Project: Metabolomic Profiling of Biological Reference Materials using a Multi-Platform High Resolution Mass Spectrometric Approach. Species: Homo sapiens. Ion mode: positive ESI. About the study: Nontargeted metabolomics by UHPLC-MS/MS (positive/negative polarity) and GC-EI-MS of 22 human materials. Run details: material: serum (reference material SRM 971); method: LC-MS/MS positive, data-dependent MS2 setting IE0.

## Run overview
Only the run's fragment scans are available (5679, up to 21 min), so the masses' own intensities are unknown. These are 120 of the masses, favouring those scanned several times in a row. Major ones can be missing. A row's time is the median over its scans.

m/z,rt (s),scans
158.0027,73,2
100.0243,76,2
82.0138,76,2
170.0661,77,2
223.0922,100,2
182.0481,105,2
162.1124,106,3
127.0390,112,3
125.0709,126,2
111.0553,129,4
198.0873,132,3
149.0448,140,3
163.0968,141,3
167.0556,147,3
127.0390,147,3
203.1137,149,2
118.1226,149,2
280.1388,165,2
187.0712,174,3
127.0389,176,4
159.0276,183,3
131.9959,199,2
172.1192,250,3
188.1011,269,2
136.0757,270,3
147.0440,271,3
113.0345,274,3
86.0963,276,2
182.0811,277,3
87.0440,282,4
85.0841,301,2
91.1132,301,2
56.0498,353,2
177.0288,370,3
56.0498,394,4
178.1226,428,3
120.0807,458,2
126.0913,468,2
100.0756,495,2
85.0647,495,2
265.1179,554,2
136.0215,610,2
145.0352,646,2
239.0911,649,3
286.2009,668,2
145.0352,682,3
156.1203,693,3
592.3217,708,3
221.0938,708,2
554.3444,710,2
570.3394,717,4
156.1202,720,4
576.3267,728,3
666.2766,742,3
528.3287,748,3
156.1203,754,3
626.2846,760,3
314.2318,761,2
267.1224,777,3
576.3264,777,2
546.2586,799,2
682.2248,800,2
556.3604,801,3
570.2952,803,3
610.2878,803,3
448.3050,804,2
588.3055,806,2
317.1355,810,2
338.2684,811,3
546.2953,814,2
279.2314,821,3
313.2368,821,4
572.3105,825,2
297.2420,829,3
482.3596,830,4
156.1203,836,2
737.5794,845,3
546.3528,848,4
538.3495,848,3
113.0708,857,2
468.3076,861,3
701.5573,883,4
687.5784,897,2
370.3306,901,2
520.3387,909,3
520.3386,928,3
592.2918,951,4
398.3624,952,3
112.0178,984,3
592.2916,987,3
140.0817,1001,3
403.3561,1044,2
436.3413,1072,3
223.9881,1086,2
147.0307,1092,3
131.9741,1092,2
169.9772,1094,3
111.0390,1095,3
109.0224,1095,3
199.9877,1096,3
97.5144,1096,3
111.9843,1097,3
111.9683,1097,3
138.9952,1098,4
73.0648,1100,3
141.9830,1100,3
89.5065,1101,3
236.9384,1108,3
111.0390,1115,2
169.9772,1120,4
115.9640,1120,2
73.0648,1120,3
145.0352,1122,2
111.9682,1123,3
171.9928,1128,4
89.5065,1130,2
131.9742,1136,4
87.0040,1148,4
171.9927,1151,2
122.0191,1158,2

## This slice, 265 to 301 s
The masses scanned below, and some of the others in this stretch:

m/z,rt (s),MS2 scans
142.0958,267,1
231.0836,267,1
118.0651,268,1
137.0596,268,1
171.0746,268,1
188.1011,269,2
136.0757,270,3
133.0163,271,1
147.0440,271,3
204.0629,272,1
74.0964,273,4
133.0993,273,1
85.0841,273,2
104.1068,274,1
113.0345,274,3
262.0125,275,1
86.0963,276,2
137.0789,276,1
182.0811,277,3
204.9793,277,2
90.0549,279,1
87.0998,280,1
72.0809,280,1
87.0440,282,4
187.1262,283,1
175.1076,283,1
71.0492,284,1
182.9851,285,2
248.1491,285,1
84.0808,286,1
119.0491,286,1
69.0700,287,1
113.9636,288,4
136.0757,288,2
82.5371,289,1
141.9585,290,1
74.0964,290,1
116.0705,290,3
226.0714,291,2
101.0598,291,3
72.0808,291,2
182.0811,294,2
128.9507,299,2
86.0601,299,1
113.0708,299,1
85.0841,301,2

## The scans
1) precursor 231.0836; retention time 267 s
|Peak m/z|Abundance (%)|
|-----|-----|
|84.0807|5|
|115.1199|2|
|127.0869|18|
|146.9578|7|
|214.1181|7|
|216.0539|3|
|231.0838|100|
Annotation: Low-mass fragments fit 127.0869 C6H11N2O+, 84.0807 C5H10N+. Often a marker: 84.0807 (lysine or pipecolate immonium); isomers are possible.

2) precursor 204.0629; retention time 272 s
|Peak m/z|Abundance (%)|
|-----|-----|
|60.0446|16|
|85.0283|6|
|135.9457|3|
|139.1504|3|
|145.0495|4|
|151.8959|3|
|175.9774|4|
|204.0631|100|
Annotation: Ion C9H11NNaO3+, likely [M+Na]+ of C9H11NO3; structure open. A better scan would help confirm this.
Fragment ions:
m/z 60.0446 C2H6NO+ (loss of C7H5NaO2)
m/z 85.0283 C4H5O2+ (loss of C5H6NNaO)
m/z 145.0495 C7H8NNaO+•
m/z 204.0631 precursor

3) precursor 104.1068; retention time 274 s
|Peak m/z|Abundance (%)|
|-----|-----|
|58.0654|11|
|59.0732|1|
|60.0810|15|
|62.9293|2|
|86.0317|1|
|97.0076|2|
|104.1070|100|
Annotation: [M]+ of C5H14NO; a weak lead is Choline, C[N+](C)(C)CCO or something close to it. Class: Organonitrogen compounds.
Possible structures for C5H14NO [M]+ (probability):
Choline, C[N+](C)(C)CCO: 46%
something else: 54%
Fragment ions:
m/z 58.0654 C3H8N+ (loss of C2H6O)
m/z 60.0810 C3H10N+ (loss of C2H4O)
m/z 104.1070 precursor

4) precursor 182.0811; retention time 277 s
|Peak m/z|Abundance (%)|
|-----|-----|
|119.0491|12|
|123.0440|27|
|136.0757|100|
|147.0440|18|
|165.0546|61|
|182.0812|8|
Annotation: Appears at about the same time as scan 2, and the two masses fit one molecule, C9H11NO3, as [M+Na]+ there and [M+H]+ here. Putatively Tyrosine (C9H11NO3, [M+H]+): NC(Cc1ccc(O)cc1)C(=O)O. (Organic acids and derivatives / Carboxylic acids and derivatives).
Fragment ions:
m/z 119.0491 C8H7O+ (loss of CH5NO2)
m/z 123.0440 C7H7O2+ (loss of C2H5NO)
m/z 136.0757 C8H10NO+ (loss of CH2O2)
m/z 147.0440 C9H7O2+ (loss of H2O + NH3)
m/z 165.0546 C9H9O3+ (loss of NH3)
m/z 182.0812 precursor

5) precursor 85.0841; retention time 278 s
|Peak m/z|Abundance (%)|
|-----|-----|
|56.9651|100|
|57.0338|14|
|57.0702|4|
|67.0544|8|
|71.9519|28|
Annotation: The ion is C5H10N+. The selected precursor is its M+1 isotope peak.

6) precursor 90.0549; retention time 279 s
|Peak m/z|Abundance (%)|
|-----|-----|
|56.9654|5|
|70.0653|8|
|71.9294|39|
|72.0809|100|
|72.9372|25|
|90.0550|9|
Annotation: Best ion formula, uncertain: C3H8NO2+. Much of the strong signal is not assigned to this ion.

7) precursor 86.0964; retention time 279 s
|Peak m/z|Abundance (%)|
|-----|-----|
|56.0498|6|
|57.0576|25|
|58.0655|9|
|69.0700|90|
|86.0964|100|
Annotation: Ion C5H12N+, likely [M+H]+ of C5H11N; structure open.
Fragment ions:
m/z 56.0498 C3H6N+ (loss of C2H6)
m/z 58.0655 C3H8N+ (loss of C2H4)
m/z 69.0700 C5H9+ (loss of NH3)
m/z 86.0964 precursor

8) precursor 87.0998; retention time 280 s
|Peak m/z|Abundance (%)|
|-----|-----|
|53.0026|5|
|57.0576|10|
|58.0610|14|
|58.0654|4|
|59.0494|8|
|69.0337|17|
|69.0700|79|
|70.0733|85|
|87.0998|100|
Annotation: The ion is C5H12N+. The selected precursor is its M+1 isotope peak.

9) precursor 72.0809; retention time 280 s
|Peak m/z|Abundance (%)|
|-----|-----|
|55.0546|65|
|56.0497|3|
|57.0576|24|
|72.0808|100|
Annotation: The ion is C4H10N+. Possibly formed in the source.
Fragment ions:
m/z 55.0546 C4H7+ (loss of NH3)
m/z 56.0497 C3H6N+ (loss of CH4)
m/z 72.0808 precursor

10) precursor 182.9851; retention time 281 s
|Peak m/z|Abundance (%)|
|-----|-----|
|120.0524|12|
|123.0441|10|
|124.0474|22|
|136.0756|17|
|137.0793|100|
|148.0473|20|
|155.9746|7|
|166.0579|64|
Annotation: No annotation.

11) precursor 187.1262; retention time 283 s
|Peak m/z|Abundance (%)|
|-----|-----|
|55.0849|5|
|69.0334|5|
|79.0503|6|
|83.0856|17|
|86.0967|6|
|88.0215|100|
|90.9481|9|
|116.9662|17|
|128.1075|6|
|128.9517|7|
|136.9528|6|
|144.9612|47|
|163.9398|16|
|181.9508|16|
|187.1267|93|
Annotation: [M+H]+ of C9H18N2S; best candidate, uncertain: 3-cyclohexyl-1,1-dimethylthiourea, CN(C)C(=S)NC1CCCCC1. A better scan would help confirm this.
Possible structures for C9H18N2S [M+H]+ (probability):
3-cyclohexyl-1,1-dimethylthiourea, CN(C)C(=S)NC1CCCCC1: 69%
something else: 31%
Fragment ions:
m/z 83.0856 C6H11+ (loss of C3H8N2S)
m/z 86.0967 C5H12N+ (loss of C4H7NS)
m/z 88.0215 C3H6NS+ (loss of C6H13N)
m/z 187.1267 precursor

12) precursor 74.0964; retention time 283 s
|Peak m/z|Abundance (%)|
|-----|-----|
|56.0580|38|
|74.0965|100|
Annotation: The ion is C4H12N+.

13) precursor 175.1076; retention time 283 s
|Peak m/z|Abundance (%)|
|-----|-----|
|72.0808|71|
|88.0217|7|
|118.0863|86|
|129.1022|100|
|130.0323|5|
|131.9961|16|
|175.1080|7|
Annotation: [M+H]+ of C7H14N2O3; probably Gly-Val, CC(C)C(NC(=O)CN)C(=O)O or a near isomer. Class: Carboxylic acids and derivatives.
Fragment ions:
m/z 72.0808 C4H10N+ (loss of C3H5NO3)
m/z 118.0863 C5H12NO2+ (loss of C2H3NO)
m/z 129.1022 C6H13N2O+ (loss of CH2O2)
m/z 175.1080 precursor

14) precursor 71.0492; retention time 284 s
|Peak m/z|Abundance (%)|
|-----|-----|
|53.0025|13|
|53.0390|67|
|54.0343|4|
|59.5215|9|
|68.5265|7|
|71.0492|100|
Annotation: Ion C4H7O+, likely [M+H]+ of C4H6O; structure open. A better scan would help confirm this.
Possible structures for C4H6O [M+H]+ (probability):
Methyl vinyl ketone, C=CC(C)=O: 26%
Methacrolein, C=C(C)C=O: 5%
something else: 69%
Fragment ions:
m/z 53.0390 C4H5+ (loss of H2O)
m/z 71.0492 precursor

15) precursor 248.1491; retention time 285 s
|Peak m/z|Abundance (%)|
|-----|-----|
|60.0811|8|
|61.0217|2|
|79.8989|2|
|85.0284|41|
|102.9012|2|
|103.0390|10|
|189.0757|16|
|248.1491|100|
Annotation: Lipid: CAR 4:0;O (C11H21NO5, [M+H]+). Only the carbons, unsaturation and extra oxygens of the chain are known.
Fragment ions:
m/z 60.0811 C3H10N+ (loss of C8H12O5)
m/z 85.0284 C4H5O2+ (loss of C7H17NO3)
m/z 103.0390 C4H7O3+ (loss of C7H15NO2)
m/z 189.0757 C8H13O5+ (loss of C3H9N)
m/z 248.1491 precursor

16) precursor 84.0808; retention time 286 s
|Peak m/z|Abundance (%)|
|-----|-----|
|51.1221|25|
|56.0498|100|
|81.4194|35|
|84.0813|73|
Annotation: The ion is C5H10N+. A better scan would help confirm this.
Possible structures for C5H9N [M+H]+ (probability):
Pentanenitrile, CCCCC#N: 20%
2-methyl-1-pyrroline, CC1=NCCC1: 3%
2-Methylbutyronitrile, CCC(C)C#N: 3%
something else: 74%
Fragment ions:
m/z 56.0498 C3H6N+ (loss of C2H4)
m/z 84.0813 precursor

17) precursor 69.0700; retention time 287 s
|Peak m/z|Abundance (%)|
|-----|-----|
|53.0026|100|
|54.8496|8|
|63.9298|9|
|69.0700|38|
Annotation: Best ion formula, uncertain: C5H9+. A better scan would help confirm this.

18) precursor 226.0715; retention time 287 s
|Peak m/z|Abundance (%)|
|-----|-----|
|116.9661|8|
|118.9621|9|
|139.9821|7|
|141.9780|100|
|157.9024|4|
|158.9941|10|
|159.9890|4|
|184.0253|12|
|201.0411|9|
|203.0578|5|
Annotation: Best ion formula, uncertain: C10H12NO5+. A better scan would help confirm this.
Fragment ions:
m/z 141.9780 C4NO5+ (loss of C6H12)

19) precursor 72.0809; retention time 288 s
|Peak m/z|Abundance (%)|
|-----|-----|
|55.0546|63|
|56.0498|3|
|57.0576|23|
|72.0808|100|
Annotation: Ion C4H10N+, likely [M+H]+ of C4H9N; structure open.
Possible structures (probability):
Pyrrolidine, C1CCNC1 as [M+H]+: 38%
1-amino-2-methylpropan-2-ol, CC(C)(O)CN as [M+H-H2O]+: 5%
something else: 57%
Fragment ions:
m/z 55.0546 C4H7+ (loss of NH3)
m/z 56.0498 C3H6N+ (loss of CH4)
m/z 72.0808 precursor

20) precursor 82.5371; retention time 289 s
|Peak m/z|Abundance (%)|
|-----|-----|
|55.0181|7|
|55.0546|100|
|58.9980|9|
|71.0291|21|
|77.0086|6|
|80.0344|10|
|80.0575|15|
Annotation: No confident match or formula.

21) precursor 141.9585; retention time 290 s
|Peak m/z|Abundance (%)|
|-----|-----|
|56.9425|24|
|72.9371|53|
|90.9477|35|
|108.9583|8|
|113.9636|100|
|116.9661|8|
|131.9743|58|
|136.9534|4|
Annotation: Likely inorganic or metal-containing ion.

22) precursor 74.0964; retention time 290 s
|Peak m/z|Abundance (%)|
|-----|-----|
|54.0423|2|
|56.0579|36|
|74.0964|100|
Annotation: The ion is C4H12N+.

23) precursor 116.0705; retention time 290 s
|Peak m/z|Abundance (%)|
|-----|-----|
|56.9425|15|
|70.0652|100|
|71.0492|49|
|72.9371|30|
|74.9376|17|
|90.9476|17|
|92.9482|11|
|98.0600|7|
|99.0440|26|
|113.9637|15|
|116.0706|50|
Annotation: [M+H]+ of C5H9NO2, probably Proline, O=C(O)C1CCCN1. Class: Carboxylic acids and derivatives. A better scan would help confirm this.
Possible structures for C5H9NO2 [M+H]+ (probability):
Proline, O=C(O)C1CCCN1: 76%
something else: 24%
Fragment ions:
m/z 70.0652 C4H8N+ pyrrolinium (proline/pyrrolidine immonium)
m/z 71.0492 C4H7O+ (loss of CH3NO)
m/z 98.0600 C5H8NO+ (loss of H2O)
m/z 99.0440 C5H7O2+ (loss of NH3)
m/z 116.0706 precursor

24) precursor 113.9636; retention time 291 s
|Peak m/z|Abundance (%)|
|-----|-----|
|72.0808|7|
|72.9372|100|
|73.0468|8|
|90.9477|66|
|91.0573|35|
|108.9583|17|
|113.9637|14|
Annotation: Reads as iron adduct ion (FeC2H4NO+).

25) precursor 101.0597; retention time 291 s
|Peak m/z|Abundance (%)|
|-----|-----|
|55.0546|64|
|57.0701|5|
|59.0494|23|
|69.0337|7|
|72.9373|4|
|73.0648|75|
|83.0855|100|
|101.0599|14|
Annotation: Ion C5H9O2+, likely [M+H]+ of C5H8O2; structure open.
Possible structures for C5H8O2 [M+H]+ (probability):
Methyl methacrylate, C=C(C)C(=O)OC: 26%
Tiglic acid, CC=C(C)C(=O)O: 5%
something else: 69%
Fragment ions:
m/z 55.0546 C4H7+ (loss of CH2O2)
m/z 57.0701 C4H9+ (loss of CO2)
m/z 59.0494 C3H7O+ (loss of C2H2O)
m/z 69.0337 C4H5O+ (loss of CH4O)
m/z 73.0648 C4H9O+ (loss of CO)
m/z 101.0599 precursor

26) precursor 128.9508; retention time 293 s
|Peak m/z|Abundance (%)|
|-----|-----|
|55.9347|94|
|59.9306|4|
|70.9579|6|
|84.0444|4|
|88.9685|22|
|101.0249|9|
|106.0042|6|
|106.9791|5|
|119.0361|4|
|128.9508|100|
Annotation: Likely inorganic or metal-containing ion.

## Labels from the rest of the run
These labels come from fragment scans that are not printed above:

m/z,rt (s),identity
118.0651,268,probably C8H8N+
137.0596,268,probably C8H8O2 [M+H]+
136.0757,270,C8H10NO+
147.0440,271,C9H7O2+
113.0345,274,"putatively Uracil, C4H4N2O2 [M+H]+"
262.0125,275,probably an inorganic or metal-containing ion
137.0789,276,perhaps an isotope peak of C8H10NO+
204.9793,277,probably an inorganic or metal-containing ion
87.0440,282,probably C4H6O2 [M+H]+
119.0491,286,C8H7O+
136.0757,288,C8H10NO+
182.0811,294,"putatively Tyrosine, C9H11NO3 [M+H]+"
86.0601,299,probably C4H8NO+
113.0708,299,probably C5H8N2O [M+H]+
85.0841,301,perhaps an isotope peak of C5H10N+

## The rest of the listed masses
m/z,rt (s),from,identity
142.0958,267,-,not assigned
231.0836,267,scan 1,not assigned
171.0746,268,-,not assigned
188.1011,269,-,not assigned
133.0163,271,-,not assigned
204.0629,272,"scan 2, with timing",probably [M+Na]+ of the molecule that gives 182.0811 (putatively Tyrosine)
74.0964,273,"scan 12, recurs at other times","probably C4H12N+ (perhaps background, or a peak's tail)"
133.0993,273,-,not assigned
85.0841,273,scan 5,perhaps an isotope peak of C5H10N+
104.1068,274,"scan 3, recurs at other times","tentatively Choline or an isomer, C5H14NO [M]+ (perhaps background, or a peak's tail)"
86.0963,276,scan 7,probably C5H11N [M+H]+
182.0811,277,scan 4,"putatively Tyrosine, C9H11NO3 [M+H]+"
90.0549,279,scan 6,tentatively C3H8NO2+ (the spectrum may be mixed)
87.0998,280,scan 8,perhaps an isotope peak of C5H12N+
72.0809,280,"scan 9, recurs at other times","C4H10N+ (perhaps background, or a peak's tail)"
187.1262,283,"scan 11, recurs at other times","tentatively 3-cyclohexyl-1,1-dimethylthiourea, C9H18N2S [M+H]+ (perhaps background, or a peak's tail)"
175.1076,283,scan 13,"likely Gly-Val or an isomer, C7H14N2O3 [M+H]+"
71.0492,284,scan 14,probably C4H6O [M+H]+
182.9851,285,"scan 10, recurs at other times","not assigned (perhaps background, or a peak's tail)"
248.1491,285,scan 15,"CAR 4:0;O, C11H21NO5 [M+H]+"
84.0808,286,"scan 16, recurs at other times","probably C5H10N+ (perhaps background, or a peak's tail)"
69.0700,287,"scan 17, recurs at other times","tentatively C5H9+ (perhaps background, or a peak's tail)"
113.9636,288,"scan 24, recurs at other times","probably an iron adduct ion (perhaps background, or a peak's tail)"
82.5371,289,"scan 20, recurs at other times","not assigned (perhaps background, or a peak's tail)"
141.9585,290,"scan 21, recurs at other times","probably an inorganic or metal-containing ion (perhaps background, or a peak's tail)"
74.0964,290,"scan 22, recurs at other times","probably C4H12N+ (perhaps background, or a peak's tail)"
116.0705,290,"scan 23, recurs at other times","likely Proline, C5H9NO2 [M+H]+ (perhaps background, or a peak's tail)"
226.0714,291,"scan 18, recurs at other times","tentatively C10H12NO5+ (perhaps background, or a peak's tail)"
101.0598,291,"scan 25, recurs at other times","probably C5H8O2 [M+H]+ (perhaps background, or a peak's tail)"
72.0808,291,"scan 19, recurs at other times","probably C4H9N [M+H]+ (perhaps background, or a peak's tail)"
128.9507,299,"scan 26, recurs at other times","probably an inorganic or metal-containing ion (perhaps background, or a peak's tail)"

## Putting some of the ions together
- At 277 s, 2 masses probably come from one molecule, putatively Tyrosine (C9H11NO3): 182.0811 [M+H]+ and 204.0629 [M+Na]+.